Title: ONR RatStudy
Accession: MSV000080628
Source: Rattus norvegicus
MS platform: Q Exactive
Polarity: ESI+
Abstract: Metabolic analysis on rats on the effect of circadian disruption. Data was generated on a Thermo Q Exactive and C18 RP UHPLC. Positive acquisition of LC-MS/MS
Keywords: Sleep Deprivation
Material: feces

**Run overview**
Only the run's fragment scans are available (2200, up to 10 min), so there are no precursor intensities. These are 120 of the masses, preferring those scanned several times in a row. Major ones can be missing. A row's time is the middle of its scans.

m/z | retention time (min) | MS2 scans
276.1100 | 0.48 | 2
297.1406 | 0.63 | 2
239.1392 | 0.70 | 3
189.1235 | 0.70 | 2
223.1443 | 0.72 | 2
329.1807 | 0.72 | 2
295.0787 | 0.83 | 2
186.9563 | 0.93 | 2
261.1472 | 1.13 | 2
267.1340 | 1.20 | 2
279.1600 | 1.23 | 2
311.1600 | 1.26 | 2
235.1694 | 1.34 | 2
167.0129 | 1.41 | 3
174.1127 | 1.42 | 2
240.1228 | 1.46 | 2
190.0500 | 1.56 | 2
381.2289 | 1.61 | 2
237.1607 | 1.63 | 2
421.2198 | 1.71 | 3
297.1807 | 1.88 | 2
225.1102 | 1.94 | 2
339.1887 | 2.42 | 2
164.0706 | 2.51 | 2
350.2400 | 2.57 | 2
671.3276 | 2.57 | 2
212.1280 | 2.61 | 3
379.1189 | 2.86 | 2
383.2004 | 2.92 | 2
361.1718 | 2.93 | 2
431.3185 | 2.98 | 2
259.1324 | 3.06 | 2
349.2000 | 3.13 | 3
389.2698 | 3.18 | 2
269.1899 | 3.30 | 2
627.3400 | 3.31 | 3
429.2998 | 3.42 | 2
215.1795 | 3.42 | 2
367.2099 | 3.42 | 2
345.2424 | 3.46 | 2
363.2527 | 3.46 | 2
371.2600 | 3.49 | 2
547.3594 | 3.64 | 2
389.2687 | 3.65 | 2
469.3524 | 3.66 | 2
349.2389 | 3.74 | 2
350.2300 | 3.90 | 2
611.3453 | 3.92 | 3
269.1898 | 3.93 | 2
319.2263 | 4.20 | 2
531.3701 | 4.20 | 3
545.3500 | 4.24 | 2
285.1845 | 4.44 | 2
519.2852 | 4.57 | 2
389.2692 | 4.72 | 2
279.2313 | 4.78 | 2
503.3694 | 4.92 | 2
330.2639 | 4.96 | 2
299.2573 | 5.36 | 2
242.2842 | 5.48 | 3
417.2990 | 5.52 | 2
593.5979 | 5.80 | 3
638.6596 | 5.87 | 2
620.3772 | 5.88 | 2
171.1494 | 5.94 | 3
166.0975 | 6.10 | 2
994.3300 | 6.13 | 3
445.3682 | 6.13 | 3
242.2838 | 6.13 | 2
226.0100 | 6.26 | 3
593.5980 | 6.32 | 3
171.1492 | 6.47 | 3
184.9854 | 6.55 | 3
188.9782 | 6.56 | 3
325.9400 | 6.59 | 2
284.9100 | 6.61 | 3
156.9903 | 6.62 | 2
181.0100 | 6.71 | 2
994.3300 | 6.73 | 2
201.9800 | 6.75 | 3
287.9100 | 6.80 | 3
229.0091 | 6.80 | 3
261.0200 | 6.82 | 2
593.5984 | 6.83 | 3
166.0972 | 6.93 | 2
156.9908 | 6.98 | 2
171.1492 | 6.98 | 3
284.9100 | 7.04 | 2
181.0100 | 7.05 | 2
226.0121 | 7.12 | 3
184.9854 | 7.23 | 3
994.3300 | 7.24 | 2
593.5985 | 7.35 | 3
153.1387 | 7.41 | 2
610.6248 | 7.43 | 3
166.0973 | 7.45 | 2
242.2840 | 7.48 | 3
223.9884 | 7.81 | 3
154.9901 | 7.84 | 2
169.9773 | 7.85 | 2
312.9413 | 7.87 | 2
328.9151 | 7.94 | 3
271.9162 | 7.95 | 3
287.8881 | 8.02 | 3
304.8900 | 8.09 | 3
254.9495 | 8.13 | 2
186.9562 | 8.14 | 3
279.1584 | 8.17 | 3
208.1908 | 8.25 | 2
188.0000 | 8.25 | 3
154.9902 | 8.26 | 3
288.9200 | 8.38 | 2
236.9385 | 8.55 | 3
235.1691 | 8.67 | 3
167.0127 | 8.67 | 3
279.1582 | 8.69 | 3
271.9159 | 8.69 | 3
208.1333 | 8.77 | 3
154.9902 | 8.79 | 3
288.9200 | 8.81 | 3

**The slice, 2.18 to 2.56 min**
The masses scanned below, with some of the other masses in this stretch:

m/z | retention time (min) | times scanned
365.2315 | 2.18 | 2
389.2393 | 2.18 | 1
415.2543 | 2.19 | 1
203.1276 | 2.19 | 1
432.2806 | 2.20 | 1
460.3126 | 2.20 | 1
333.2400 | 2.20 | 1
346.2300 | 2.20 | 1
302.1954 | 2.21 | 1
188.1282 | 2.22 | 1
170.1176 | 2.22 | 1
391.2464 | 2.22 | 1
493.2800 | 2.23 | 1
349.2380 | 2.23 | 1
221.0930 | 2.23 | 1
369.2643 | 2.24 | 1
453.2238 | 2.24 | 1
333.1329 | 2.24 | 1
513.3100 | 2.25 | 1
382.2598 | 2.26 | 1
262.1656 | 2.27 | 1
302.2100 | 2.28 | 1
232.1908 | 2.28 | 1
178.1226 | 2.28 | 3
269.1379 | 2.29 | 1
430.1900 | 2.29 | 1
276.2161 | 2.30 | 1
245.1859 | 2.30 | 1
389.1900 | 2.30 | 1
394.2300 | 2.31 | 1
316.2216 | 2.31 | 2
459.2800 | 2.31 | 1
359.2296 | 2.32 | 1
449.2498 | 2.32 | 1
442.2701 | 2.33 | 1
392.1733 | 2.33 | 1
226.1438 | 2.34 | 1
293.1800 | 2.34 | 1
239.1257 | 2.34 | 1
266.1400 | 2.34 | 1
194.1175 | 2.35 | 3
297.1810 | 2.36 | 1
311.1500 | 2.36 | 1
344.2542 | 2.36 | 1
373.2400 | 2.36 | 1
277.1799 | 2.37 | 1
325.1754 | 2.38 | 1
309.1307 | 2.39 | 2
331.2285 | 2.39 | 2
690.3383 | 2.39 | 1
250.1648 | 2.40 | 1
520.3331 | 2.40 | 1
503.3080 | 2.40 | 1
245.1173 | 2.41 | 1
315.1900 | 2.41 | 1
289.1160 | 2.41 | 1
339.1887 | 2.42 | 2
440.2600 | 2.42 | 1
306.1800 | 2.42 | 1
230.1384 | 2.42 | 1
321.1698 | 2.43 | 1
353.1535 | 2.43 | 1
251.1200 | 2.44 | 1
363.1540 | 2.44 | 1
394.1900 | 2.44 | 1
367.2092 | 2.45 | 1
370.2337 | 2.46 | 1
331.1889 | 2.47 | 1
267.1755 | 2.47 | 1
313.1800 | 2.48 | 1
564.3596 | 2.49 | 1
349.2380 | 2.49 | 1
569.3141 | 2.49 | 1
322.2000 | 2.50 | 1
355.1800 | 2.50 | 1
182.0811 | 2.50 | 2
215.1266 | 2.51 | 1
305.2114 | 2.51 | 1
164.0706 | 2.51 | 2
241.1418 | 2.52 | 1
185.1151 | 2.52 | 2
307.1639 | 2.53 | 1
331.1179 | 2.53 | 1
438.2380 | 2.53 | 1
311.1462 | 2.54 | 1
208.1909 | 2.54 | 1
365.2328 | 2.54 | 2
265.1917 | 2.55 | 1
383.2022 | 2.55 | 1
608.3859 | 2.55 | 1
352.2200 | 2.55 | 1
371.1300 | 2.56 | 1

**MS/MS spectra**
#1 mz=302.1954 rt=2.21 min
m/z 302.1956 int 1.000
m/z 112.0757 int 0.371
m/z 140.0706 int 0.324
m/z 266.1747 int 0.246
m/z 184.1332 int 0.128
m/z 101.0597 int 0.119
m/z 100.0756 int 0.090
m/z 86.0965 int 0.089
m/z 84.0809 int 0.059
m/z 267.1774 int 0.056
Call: C15H28NO5+; most likely C15H27NO5 as [M+H]+. No structure assigned.
Fragment ions: 302.1956 precursor | 266.1747 C15H24NO3+ (2 H2O lost) | 184.1332 C10H18NO2+ | 140.0706 C7H10NO2+ | 112.0757 C6H10NO+ | 101.0597 C5H9O2+ | 100.0756 C5H10NO+ | 86.0965 C5H12N+ | 84.0809 C5H10N+

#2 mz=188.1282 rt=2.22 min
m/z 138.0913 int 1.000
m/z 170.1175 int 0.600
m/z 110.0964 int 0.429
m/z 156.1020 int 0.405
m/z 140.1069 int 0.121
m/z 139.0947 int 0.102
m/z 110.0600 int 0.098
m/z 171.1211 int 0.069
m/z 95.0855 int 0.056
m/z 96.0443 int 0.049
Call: C9H18NO3+; most likely C9H17NO3 as [M+H]+. No structure assigned.
Fragment ions: 170.1175 C9H16NO2+ (H2O lost) | 156.1020 C8H14NO2+ (CH4O lost) | 140.1069 C8H14NO+ (CH4O2 lost) | 138.0913 C8H12NO+ | 110.0964 C7H12N+ (C2H6O3 lost) | 110.0600 C6H8NO+ | 96.0443 C5H6NO+ | 95.0855 C7H11+ (C2H7NO3 lost)

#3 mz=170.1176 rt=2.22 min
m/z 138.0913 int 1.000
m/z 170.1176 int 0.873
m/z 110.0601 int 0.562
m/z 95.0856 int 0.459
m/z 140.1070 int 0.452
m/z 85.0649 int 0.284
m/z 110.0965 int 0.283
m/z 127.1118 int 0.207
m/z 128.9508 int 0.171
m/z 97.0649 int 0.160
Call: Elutes with scan 2, and the two masses fit one molecule, C9H17NO3, as [M+H]+ there and [M+H-H2O]+ here. That would make the ion C9H16NO2+.
Fragment ions: 170.1176 precursor | 140.1070 C8H14NO+ (CH2O lost) | 138.0913 C8H12NO+ (CH4O lost) | 127.1118 C8H15O+ (HNCO lost) | 110.0965 C7H12N+ (C2H4O2 lost) | 110.0601 C6H8NO+ (C3H8O lost) | 97.0649 C6H9O+ (C3H7NO lost) | 95.0856 C7H11+ (C2H5NO2 lost) | 85.0649 C5H9O+ (C4H7NO lost)

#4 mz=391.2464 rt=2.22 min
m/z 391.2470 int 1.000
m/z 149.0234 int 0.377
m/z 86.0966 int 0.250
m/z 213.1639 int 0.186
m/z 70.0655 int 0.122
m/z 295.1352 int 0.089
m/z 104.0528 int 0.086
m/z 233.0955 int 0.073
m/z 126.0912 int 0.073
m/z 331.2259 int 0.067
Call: Losses from the precursor: C2H4O2 to 331.2259. Low-mass fragments fit 86.0966 C5H12N+, 70.0655 C4H8N+. Commonly read as 86.0966 (leucine or isoleucine immonium), 70.0655 (proline immonium), though other structures fit.

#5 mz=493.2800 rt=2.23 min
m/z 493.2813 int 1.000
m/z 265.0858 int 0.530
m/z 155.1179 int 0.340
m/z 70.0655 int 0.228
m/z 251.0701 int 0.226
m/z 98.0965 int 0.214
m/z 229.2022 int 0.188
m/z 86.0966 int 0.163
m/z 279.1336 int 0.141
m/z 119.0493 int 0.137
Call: Tentatively O=C1C2c3cc(ccc3OC2c2ccc(O)cc2)C2CC(O)=NCCCN1CCCCNCCCN2 or a related isomer (C28H36N4O4, [M+H]+).
Possible structures for C28H36N4O4 [M+H]+ (probability): 0.35 O=C1C2c3cc(ccc3OC2c2ccc(O)cc2)C2CC(O)=NCCCN1CCCCNCCCN2 | 0.12 O=C1CC2NCCCNCCCCN(CCCN1)C(=O)C=Cc1ccc(O)c(c1)Oc1ccc2cc1 | 0.11 O=C1CC2NCCCNCCCCN(CCCN1)C(=O)C1c3c(cccc32)OC1c1ccc(O)cc1 | 0.06 O=C1CC2NCCCCNCCCN(CCCN1)C(=O)C1c3cc2ccc3OC1c1ccc(O)cc1 | 0.36 none of these
Fragment ions: 493.2813 precursor | 279.1336 C14H19N2O4+ | 265.0858 C17H13O3+ | 251.0701 C16H11O3+ | 229.2022 C11H25N4O+ | 155.1179 C8H15N2O+ | 119.0493 C8H7O+ | 98.0965 C6H12N+ | 86.0966 C5H12N+ | 70.0655 C4H8N+

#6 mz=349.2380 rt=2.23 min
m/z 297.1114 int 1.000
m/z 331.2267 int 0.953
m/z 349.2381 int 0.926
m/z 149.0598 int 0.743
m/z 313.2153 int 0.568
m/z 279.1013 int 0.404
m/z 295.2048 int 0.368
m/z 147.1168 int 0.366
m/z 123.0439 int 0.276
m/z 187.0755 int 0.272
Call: Losses from the precursor: H2O to 331.2267, 2 H2O to 313.2153, 3 H2O to 295.2048. Low-mass fragments fit 147.1168 C11H15+.

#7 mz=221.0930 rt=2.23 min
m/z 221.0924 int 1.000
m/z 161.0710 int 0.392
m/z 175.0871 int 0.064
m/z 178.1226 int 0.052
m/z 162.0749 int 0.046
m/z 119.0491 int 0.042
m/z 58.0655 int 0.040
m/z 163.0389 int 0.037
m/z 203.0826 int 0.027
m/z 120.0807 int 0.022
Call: C11H13N2O3+; most likely C11H12N2O3 as [M+H]+. No structure assigned. A better scan would help confirm this.
Fragment ions: 221.0924 precursor | 203.0826 C11H11N2O2+ (H2O lost) | 175.0871 C10H11N2O+ (CH2O2 lost) | 163.0389 C9H7O3+ (C2H6N2 lost) | 161.0710 C9H9N2O+ (C2H4O2 lost) | 120.0807 C8H10N+ | 119.0491 C8H7O+ | 58.0655 C3H8N+

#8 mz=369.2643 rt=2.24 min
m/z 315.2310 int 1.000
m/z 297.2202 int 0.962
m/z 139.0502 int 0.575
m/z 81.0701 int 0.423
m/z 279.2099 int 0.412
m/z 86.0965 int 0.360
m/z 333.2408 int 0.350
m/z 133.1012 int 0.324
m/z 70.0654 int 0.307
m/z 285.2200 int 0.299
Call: Losses from the precursor: 3 H2O to 315.2310. Low-mass fragments fit 133.1012 C10H13+, 86.0965 C5H12N+, 81.0701 C6H9+, 70.0654 C4H8N+. Commonly read as 86.0965 (leucine or isoleucine immonium), 70.0654 (proline immonium), though other structures fit.

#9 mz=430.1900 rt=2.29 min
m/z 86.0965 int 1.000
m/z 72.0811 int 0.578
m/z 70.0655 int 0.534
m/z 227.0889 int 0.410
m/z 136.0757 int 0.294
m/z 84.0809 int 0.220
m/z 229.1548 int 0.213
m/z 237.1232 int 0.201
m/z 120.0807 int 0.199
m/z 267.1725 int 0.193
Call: Low-mass fragments fit 120.0807 C8H10N+, 86.0965 C5H12N+, 84.0809 C5H10N+, 72.0811 C4H10N+, 70.0655 C4H8N+. Commonly read as 120.0807 (phenylalanine immonium), 86.0965 (leucine or isoleucine immonium), 84.0809 (lysine or pipecolate immonium), though other structures fit.

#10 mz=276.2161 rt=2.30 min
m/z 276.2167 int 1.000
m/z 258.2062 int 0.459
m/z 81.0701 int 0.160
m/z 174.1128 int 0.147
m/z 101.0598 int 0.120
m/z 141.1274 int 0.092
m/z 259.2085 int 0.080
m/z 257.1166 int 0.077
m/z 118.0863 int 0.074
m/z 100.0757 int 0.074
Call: C14H30NO4+; most likely C14H29NO4 as [M+H]+. No structure assigned.
Fragment ions: 276.2167 precursor | 258.2062 C14H28NO3+ (H2O lost) | 174.1128 C8H16NO3+ | 141.1274 C9H17O+ | 118.0863 C5H12NO2+ | 101.0598 C5H9O2+ | 100.0757 C5H10NO+ | 81.0701 C6H9+

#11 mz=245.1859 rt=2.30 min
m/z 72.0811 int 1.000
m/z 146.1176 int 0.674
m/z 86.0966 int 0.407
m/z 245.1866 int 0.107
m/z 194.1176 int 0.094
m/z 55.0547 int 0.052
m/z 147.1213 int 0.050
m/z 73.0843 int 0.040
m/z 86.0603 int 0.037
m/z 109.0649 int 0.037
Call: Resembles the [M+H]+ spectrum of Valylproline (CC(C)C(N)C(=O)N1CCCC1C(=O)O, m/z 215.1390); the precursor differs by +C2H6. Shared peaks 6, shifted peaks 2. Formula C12H24N2O3, [M+H]+. The link is tentative.
Fragment ions: 245.1866 precursor | 146.1176 C7H16NO2+ (C5H9NO lost) | 86.0966 C5H12N+ | 72.0811 C4H10N+ | 55.0547 C4H7+

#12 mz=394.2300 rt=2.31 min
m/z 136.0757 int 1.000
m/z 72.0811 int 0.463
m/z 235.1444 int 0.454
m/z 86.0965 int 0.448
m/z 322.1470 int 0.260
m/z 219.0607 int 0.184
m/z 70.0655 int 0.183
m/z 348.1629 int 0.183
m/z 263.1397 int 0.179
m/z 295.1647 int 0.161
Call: Best ion formula, uncertain: C20H32N3O5+. A better scan would help confirm this.
Fragment ions: 295.1647 C15H23N2O4+ (C5H9NO lost) | 263.1397 C14H19N2O3+ | 235.1444 C13H19N2O2+ | 136.0757 C8H10NO+ | 86.0965 C5H12N+ | 72.0811 C4H10N+ | 70.0655 C4H8N+

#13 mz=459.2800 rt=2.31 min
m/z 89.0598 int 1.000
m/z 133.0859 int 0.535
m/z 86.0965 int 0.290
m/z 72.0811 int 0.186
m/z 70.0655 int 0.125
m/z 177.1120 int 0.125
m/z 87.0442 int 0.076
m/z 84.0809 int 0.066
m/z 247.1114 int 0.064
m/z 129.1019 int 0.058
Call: Low-mass fragments fit 89.0598 C4H9O2+, 87.0442 C4H7O2+, 86.0965 C5H12N+, 84.0809 C5H10N+, 72.0811 C4H10N+, 70.0655 C4H8N+. Commonly read as 89.0598 (polyethylene glycol unit), 86.0965 (leucine or isoleucine immonium), though other structures fit.

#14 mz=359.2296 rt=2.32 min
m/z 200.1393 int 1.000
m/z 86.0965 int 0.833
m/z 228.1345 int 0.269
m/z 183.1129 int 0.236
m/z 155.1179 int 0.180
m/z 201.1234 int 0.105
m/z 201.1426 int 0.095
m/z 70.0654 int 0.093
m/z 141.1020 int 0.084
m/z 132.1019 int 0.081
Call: Tentatively Asn-Leu-Ile, CCC(C)C(NC(=O)C(CC(C)C)NC(=O)C(N)CC(N)=O)C(=O)O or a related isomer (C16H30N4O5, [M+H]+). Class: Polypeptides.
Fragment ions: 228.1345 C10H18N3O3+ | 201.1234 C9H17N2O3+ | 200.1393 C9H18N3O2+ | 183.1129 C9H15N2O2+ | 155.1179 C8H15N2O+ | 141.1020 C7H13N2O+ | 132.1019 C6H14NO2+ | 86.0965 C5H12N+ | 70.0654 C4H8N+

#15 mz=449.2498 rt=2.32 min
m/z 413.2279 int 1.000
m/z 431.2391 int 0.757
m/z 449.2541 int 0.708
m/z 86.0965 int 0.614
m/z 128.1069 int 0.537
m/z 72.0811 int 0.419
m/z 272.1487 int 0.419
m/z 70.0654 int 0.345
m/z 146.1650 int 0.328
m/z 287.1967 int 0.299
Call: Tentative formulas, best first: C21H33N6O5+, score 0.17. Losses from the precursor: H2O to 431.2391, 2 H2O to 413.2279, C6H10O5 to 287.1967. Low-mass fragments fit 146.1650 C7H20N3+, 86.0965 C5H12N+, 72.0811 C4H10N+, 70.0654 C4H8N+. Commonly read as 86.0965 (leucine or isoleucine immonium), 70.0654 (proline immonium), though other structures fit.

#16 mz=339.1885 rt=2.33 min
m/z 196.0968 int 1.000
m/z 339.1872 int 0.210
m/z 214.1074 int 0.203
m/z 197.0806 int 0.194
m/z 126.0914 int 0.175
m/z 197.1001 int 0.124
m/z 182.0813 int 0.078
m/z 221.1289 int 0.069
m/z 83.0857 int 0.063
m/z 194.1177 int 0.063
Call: Best ion formula, uncertain: C17H27N2O5+. A better scan would help confirm this.
Fragment ions: 221.1289 C12H17N2O2+ | 214.1074 C10H16NO4+ | 197.0806 C10H13O4+ | 196.0968 C10H14NO3+ | 194.1177 C11H16NO2+ | 182.0813 C9H12NO3+ | 126.0914 C7H12NO+ | 83.0857 C6H11+

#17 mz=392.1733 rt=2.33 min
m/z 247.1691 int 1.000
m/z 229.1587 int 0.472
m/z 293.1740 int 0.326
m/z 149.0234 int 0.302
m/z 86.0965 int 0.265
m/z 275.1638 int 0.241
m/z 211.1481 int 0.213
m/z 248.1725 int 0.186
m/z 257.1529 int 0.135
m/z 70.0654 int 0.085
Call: Low-mass fragments fit 86.0965 C5H12N+, 70.0654 C4H8N+. Commonly read as 86.0965 (leucine or isoleucine immonium), though other structures fit.

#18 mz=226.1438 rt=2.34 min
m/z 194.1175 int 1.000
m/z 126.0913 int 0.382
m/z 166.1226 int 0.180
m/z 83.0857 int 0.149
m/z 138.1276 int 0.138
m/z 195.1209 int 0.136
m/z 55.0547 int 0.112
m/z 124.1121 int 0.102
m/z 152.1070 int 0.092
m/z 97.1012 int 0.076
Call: C12H20NO3+; most likely C12H19NO3 as [M+H]+. No structure assigned.
Fragment ions: 194.1175 C11H16NO2+ (CH4O lost) | 166.1226 C10H16NO+ (C2H4O2 lost) | 152.1070 C9H14NO+ (C3H6O2 lost) | 138.1276 C9H16N+ (C3H4O3 lost) | 126.0913 C7H12NO+ | 124.1121 C8H14N+ | 97.1012 C7H13+ | 83.0857 C6H11+ | 55.0547 C4H7+

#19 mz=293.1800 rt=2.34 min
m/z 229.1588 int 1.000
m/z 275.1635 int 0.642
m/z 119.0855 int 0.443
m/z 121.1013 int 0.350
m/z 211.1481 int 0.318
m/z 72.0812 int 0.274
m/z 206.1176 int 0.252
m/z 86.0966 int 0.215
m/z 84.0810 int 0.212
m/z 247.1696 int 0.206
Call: Low-mass fragments fit 121.1013 C9H13+, 119.0855 C9H11+, 86.0966 C5H12N+, 84.0810 C5H10N+, 72.0812 C4H10N+. Commonly read as 86.0966 (leucine or isoleucine immonium), 84.0810 (lysine or pipecolate immonium), though other structures fit.

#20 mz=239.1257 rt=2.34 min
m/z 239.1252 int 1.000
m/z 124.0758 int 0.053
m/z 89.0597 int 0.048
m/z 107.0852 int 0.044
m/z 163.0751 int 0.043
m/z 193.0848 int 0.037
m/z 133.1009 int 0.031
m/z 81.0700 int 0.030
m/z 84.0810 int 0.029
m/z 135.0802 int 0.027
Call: Losses from the precursor: C2H6O to 193.0848. Low-mass fragments fit 89.0597 C4H9O2+, 84.0810 C5H10N+, 81.0700 C6H9+. Commonly read as 89.0597 (polyethylene glycol unit), 84.0810 (lysine or pipecolate immonium), though other structures fit.

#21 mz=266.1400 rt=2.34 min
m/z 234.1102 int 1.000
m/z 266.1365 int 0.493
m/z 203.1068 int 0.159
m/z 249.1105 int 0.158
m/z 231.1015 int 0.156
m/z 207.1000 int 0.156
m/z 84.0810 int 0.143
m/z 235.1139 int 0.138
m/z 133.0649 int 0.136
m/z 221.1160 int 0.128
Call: Best ion formula, uncertain: C14H20NO4+. The call may need more than this one scan.
Fragment ions: 266.1365 precursor | 249.1105 C14H17O4+ (NH3 lost) | 231.1015 C14H15O3+ (H2O + NH3 lost) | 221.1160 C13H17O3+ (CH3NO lost) | 207.1000 C12H15O3+ (C2H5NO lost) | 203.1068 C13H15O2+ (CH5NO2 lost) | 133.0649 C9H9O+ | 84.0810 C5H10N+

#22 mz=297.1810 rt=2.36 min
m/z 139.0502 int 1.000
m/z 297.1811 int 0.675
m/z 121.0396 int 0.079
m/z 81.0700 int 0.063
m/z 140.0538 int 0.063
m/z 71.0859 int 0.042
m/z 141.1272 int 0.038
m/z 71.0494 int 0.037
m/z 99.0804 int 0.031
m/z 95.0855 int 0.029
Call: Tentative formulas, best first: C15H25N2O4+, score 0.82. The first would be C15H24N2O4 as [M+H]+. If C15H25N2O4+: assigned product ions: 139.0502 C6H7N2O2+, 121.0396 C6H5N2O+, 81.0700 C6H9+, 71.0859 C5H11+.

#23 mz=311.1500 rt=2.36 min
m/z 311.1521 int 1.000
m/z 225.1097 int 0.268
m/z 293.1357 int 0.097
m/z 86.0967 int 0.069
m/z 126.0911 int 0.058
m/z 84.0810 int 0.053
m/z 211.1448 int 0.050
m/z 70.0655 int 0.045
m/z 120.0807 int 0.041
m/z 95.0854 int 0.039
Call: Low-mass fragments fit 120.0807 C8H10N+, 95.0854 C7H11+, 86.0967 C5H12N+, 84.0810 C5H10N+, 70.0655 C4H8N+. Commonly read as 120.0807 (phenylalanine immonium), 86.0967 (leucine or isoleucine immonium), 84.0810 (lysine or pipecolate immonium), though other structures fit.

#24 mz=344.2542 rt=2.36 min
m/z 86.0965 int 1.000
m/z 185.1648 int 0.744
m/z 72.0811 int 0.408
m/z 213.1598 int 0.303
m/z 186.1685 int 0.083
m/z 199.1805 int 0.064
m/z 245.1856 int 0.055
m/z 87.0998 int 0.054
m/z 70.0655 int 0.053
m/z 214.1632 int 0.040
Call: C17H34N3O4+; most likely C17H33N3O4 as [M+H]+. No structure assigned. Class: Polypeptides.
Possible structures for C17H33N3O4 [M+H]+ (probability): 0.06 Val-Ile-Ile, CCC(C)C(NC(=O)C(NC(=O)C(N)C(C)C)C(C)CC)C(=O)O | 0.04 Val-Ile-Leu, CCC(C)C(NC(=O)C(N)C(C)C)C(=O)NC(CC(C)C)C(=O)O | 0.03 Val-Leu-Ile, CCC(C)C(NC(=O)C(CC(C)C)NC(=O)C(N)C(C)C)C(=O)O | 0.87 none of these
Fragment ions: 245.1856 C12H25N2O3+ (C5H9NO lost) | 213.1598 C11H21N2O2+ | 199.1805 C11H23N2O+ | 185.1648 C10H21N2O+ | 86.0965 C5H12N+ | 72.0811 C4H10N+ | 70.0655 C4H8N+

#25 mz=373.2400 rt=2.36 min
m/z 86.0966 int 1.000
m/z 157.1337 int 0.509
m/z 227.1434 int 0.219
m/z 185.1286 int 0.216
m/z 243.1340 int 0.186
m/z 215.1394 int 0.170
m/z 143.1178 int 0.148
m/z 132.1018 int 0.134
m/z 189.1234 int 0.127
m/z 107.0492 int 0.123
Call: Low-mass fragments fit 86.0966 C5H12N+. Commonly read as 86.0966 (leucine or isoleucine immonium), though other structures fit.

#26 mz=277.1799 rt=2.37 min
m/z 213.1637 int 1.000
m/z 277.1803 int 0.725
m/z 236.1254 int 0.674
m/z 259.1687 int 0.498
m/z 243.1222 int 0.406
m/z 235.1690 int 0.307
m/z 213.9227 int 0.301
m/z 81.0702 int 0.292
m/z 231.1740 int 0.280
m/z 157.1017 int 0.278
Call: Losses from the precursor: H2O to 259.1687, C2H2O to 235.1690, CH2O2 to 231.1740, CH2O2 + H2O to 213.1637. Low-mass fragments fit 157.1017 C12H13+, 81.0702 C6H9+.

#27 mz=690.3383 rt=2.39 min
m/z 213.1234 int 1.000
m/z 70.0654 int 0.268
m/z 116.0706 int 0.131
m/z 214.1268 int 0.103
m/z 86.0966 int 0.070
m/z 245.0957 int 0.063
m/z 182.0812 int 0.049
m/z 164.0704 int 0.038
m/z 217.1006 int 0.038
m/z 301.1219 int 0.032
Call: Best ion formula, uncertain: C30H52N5O11S+. A better scan would help confirm this.
Fragment ions: 213.1234 C10H17N2O3+ | 182.0812 C9H12NO3+ | 116.0706 C5H10NO2+ | 86.0966 C5H12N+ | 70.0654 C4H8N+

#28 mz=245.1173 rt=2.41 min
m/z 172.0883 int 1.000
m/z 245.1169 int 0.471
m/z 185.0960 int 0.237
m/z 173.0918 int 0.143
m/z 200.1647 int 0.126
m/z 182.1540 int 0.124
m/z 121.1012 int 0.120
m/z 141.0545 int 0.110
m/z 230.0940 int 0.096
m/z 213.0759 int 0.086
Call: C15H17O3+; most likely C15H16O3 as [M+H]+. No structure assigned.
Fragment ions: 245.1169 precursor | 185.0960 C13H13O+ (C2H4O2 lost) | 141.0545 C7H9O3+ | 121.1012 C9H13+

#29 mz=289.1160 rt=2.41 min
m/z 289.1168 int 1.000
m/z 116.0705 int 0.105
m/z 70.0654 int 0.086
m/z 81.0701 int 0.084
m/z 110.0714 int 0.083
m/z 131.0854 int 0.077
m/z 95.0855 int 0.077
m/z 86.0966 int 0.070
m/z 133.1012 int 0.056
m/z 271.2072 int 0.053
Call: C13H18N2NaO4+; most likely C13H18N2O4 as [M+Na]+. No structure assigned. This ion alone may not settle the call.
Fragment ions: 289.1168 precursor | 133.1012 C10H13+ | 131.0854 C10H11+ | 116.0705 C5H10NO2+ | 95.0855 C7H11+ | 86.0966 C5H12N+ | 81.0701 C6H9+ | 70.0654 C4H8N+

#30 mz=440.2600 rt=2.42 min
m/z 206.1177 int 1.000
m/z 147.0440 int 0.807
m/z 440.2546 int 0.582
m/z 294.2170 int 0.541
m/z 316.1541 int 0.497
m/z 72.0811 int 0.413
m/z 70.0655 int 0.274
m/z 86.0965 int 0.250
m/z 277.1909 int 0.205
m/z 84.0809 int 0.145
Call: Low-mass fragments fit 86.0965 C5H12N+, 84.0809 C5H10N+, 72.0811 C4H10N+, 70.0655 C4H8N+. Commonly read as 86.0965 (leucine or isoleucine immonium), 70.0655 (proline immonium), though other structures fit.

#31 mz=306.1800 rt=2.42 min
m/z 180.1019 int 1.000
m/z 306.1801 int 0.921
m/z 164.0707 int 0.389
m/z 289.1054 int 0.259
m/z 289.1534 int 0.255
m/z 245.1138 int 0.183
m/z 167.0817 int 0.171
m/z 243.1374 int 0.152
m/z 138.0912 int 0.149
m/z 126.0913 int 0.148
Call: The ion is C16H24N3O3+. A better scan would help confirm this.
Fragment ions: 306.1801 precursor | 289.1534 C16H21N2O3+ (NH3 lost) | 180.1019 C10H14NO2+ | 167.0817 C8H11N2O2+ | 164.0707 C9H10NO2+ | 138.0912 C8H12NO+ | 126.0913 C7H12NO+

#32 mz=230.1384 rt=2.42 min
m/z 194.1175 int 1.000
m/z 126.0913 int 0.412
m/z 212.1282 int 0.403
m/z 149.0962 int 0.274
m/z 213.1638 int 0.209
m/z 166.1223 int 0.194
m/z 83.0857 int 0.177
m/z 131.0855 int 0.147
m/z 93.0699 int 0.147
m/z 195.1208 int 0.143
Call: C11H20NO4+; most likely C11H19NO4 as [M+H]+. No structure assigned.
Fragment ions: 212.1282 C11H18NO3+ (H2O lost) | 194.1175 C11H16NO2+ (2 H2O lost) | 166.1223 C10H16NO+ (CH2O2 + H2O lost) | 149.0962 C10H13O+ | 131.0855 C10H11+ | 126.0913 C7H12NO+ | 93.0699 C7H9+ | 83.0857 C6H11+

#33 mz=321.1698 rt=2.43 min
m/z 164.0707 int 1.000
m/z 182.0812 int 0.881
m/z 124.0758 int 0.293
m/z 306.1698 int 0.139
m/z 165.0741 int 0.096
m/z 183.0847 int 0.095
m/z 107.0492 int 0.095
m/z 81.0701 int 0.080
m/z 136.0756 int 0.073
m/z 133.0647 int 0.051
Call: Best ion formula, uncertain: C16H26NaO5+. The call may need more than this one scan. Much of the strong signal is not assigned to this ion.

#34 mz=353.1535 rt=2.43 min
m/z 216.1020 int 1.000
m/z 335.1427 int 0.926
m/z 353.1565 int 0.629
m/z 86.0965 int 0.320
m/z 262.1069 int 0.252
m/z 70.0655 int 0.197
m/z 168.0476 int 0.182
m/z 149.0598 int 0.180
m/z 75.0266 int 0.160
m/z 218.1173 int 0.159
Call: Tentative formulas, best first: C17H25N2O4S+, score 0.45. Losses from the precursor: H2O to 335.1427. Low-mass fragments fit 86.0965 C5H12N+, 70.0655 C4H8N+. Commonly read as 86.0965 (leucine or isoleucine immonium), 70.0655 (proline immonium), though other structures fit.

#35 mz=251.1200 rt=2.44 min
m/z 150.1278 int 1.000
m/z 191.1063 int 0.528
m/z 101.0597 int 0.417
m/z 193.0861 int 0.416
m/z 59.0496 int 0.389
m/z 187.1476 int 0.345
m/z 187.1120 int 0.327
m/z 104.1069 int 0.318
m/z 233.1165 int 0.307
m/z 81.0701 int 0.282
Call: Low-mass fragments fit 150.1278 C10H16N+, 81.0701 C6H9+, 59.0496 C3H7O+.

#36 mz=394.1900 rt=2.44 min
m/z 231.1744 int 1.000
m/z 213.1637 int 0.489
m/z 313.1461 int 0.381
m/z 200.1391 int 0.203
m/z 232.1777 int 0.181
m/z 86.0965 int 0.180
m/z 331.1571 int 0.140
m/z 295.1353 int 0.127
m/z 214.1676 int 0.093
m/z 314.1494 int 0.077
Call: Low-mass fragments fit 86.0965 C5H12N+. Commonly read as 86.0965 (leucine or isoleucine immonium), though other structures fit.

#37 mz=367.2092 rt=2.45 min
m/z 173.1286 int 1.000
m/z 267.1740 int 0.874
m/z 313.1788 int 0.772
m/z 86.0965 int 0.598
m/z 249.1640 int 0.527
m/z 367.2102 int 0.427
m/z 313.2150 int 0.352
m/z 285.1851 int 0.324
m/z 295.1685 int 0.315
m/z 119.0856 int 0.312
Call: Losses from the precursor: 3 H2O to 313.1788. Low-mass fragments fit 119.0856 C9H11+, 86.0965 C5H12N+. Commonly read as 86.0965 (leucine or isoleucine immonium), though other structures fit.

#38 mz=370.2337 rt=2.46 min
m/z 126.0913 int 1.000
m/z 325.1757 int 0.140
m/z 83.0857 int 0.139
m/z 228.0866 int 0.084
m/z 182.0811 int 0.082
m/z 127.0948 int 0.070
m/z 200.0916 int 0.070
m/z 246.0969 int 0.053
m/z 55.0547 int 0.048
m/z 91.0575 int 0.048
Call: Tentative formulas, best first: C18H32N3O5+, score 0.21. Losses from the precursor: C2H7N to 325.1757. Low-mass fragments fit 83.0857 C6H11+.

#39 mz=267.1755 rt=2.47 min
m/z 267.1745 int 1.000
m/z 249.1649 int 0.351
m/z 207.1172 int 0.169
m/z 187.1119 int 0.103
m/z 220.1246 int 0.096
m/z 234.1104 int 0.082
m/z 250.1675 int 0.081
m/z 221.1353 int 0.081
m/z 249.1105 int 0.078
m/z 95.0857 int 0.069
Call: Losses from the precursor: H2O to 249.1649, C2H6O to 221.1353. Low-mass fragments fit 95.0857 C7H11+.

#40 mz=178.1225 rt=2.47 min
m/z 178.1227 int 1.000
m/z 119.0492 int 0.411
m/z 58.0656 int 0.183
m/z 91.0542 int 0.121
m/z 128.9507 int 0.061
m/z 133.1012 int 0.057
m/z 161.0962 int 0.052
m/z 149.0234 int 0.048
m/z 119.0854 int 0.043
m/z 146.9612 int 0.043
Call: [M]+ of C11H16NO; best candidate, uncertain: trimethyl(phenacyl)azanium, C[N+](C)(C)CC(=O)c1ccccc1.
Possible structures for C11H16NO [M]+ (probability): 0.60 trimethyl(phenacyl)azanium, C[N+](C)(C)CC(=O)c1ccccc1 | 0.40 none of these
Fragment ions: 178.1227 precursor | 161.0962 C11H13O+ (NH3 lost) | 133.1012 C10H13+ (CH3NO lost) | 119.0854 C9H11+ (C2H5NO lost) | 119.0492 C8H7O+ (C3H9N lost) | 91.0542 C7H7+ (C4H9NO lost) | 58.0656 C3H8N+

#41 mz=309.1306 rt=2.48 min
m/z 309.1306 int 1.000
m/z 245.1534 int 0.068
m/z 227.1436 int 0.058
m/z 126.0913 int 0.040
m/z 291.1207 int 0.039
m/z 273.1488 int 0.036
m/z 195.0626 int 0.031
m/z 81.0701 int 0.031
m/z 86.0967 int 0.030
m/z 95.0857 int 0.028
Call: Losses from the precursor: H2O to 291.1207. Low-mass fragments fit 95.0857 C7H11+, 86.0967 C5H12N+, 81.0701 C6H9+. Commonly read as 86.0967 (leucine or isoleucine immonium), though other structures fit.

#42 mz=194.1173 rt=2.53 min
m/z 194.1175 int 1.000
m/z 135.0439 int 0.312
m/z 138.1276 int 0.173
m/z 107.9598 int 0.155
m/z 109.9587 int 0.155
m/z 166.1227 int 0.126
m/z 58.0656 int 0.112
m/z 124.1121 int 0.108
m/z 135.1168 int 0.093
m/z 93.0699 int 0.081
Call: C11H16NO2+; most likely C11H15NO2 as [M+H]+. No structure assigned. A better scan would help confirm this.
Fragment ions: 194.1175 precursor | 166.1227 C10H16NO+ (CO lost) | 138.1276 C9H16N+ (C2O2 lost) | 135.1168 C10H15+ (CHNO2 lost) | 135.0439 C8H7O2+ (C3H9N lost) | 124.1121 C8H14N+ (C3H2O2 lost) | 93.0699 C7H9+ | 58.0656 C3H8N+

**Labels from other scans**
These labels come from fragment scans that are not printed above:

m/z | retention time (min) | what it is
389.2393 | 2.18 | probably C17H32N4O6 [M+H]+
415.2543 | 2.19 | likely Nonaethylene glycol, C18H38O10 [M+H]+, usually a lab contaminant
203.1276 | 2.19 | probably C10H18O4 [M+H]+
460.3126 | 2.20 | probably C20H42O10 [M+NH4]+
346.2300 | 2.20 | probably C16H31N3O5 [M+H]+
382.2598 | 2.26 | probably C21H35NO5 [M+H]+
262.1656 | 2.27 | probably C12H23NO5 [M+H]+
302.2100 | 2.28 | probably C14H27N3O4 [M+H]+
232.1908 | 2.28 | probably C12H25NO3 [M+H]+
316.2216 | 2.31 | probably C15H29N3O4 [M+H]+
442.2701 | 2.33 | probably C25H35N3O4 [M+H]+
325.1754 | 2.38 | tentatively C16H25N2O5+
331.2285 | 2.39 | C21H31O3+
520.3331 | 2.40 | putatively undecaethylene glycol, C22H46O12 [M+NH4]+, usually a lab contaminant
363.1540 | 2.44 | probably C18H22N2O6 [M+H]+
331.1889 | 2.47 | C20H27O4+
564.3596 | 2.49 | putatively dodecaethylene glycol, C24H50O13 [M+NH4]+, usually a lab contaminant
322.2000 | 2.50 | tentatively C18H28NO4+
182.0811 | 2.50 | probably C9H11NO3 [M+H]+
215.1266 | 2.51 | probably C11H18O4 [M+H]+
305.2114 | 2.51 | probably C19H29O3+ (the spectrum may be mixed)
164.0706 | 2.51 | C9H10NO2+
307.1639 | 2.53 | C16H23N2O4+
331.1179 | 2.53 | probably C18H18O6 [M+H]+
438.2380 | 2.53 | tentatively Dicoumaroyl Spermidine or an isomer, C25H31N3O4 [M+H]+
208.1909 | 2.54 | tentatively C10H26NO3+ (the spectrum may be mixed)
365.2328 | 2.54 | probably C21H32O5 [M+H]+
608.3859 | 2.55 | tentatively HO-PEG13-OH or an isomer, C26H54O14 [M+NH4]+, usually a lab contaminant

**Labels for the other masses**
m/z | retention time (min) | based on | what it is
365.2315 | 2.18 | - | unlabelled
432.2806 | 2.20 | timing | probably [M+NH4]+ of the molecule that gives 415.2543 (likely Nonaethylene glycol), usually a lab contaminant
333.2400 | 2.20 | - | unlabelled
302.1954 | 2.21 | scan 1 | probably C15H27NO5 [M+H]+
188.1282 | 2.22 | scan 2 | probably C9H17NO3 [M+H]+
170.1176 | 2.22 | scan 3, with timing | probably [M+H-H2O]+ of the molecule that gives 188.1282 (C9H17NO3)
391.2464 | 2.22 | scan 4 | unlabelled
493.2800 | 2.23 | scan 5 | tentatively O=C1C2c3cc(ccc3OC2c2ccc(O)cc2)C2CC(O)=NCCCN1CCCCNCCCN2 or an isomer, C28H36N4O4 [M+H]+
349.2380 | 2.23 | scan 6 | unlabelled
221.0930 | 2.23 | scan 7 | probably C11H12N2O3 [M+H]+
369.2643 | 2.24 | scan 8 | unlabelled
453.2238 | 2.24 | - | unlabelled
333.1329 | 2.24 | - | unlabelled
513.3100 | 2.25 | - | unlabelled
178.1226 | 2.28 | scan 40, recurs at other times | tentatively trimethyl(phenacyl)azanium, C11H16NO [M]+ (perhaps background, or a peak's tail)
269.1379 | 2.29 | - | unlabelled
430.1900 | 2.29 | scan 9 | unlabelled
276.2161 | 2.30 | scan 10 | probably C14H29NO4 [M+H]+
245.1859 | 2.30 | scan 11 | probably C12H24N2O3 [M+H]+
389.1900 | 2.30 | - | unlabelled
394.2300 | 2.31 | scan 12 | tentatively C20H32N3O5+
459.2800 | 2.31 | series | probably an ethoxylated polymer, in a series 44.026 Da apart in neutral mass
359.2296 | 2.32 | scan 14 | tentatively Asn-Leu-Ile or an isomer, C16H30N4O5 [M+H]+
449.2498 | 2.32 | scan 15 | unlabelled
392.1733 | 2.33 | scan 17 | unlabelled
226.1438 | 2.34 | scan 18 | probably C12H19NO3 [M+H]+
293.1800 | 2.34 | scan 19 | unlabelled
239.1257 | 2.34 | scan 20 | unlabelled
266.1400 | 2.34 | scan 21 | tentatively C14H20NO4+
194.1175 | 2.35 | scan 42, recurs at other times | probably C11H15NO2 [M+H]+ (perhaps background, or a peak's tail)
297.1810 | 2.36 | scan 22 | unlabelled
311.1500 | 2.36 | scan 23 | unlabelled
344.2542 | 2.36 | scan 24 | probably C17H33N3O4 [M+H]+
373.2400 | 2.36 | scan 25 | unlabelled
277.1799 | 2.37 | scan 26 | unlabelled
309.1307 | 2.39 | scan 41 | unlabelled
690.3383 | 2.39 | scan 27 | tentatively C30H52N5O11S+
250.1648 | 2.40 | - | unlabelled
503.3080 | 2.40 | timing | probably [M+H]+ of the molecule that gives 520.3331 (putatively undecaethylene glycol), usually a lab contaminant
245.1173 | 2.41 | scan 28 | probably C15H16O3 [M+H]+
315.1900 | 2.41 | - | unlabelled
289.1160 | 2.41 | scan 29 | probably C13H18N2O4 [M+Na]+
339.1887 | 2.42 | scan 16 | tentatively C17H27N2O5+
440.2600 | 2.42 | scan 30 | unlabelled
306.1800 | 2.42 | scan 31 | probably C16H24N3O3+
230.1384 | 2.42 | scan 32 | probably C11H19NO4 [M+H]+
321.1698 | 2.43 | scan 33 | tentatively C16H26NaO5+ (the spectrum may be mixed)
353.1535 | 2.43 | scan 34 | unlabelled
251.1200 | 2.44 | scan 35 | unlabelled
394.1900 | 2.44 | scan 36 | unlabelled
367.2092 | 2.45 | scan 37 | unlabelled
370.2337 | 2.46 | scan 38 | unlabelled
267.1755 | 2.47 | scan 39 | unlabelled
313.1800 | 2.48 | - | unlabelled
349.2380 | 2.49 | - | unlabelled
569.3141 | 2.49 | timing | probably [M+Na]+ of the molecule that gives 564.3596 (putatively dodecaethylene glycol), usually a lab contaminant
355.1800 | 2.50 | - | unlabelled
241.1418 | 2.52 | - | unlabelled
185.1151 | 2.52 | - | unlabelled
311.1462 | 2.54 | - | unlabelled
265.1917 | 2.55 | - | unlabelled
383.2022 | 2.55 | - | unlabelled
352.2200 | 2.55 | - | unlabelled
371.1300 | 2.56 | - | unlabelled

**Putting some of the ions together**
- At 2.19 min, 2 masses probably come from one molecule, likely Nonaethylene glycol (C18H38O10), usually a lab contaminant: 415.2543 [M+H]+ and 432.2806 [M+NH4]+.
- At 2.22 min, 2 masses probably come from one molecule, C9H17NO3: 188.1282 [M+H]+ and 170.1176 [M+H-H2O]+.
- At 2.40 min, 2 masses probably come from one molecule, putatively undecaethylene glycol (C22H46O12), usually a lab contaminant: 520.3331 [M+NH4]+ and 503.3080 [M+H]+.
- At 2.49 min, 2 masses probably come from one molecule, putatively dodecaethylene glycol (C24H50O13), usually a lab contaminant: 564.3596 [M+NH4]+ and 569.3141 [M+Na]+.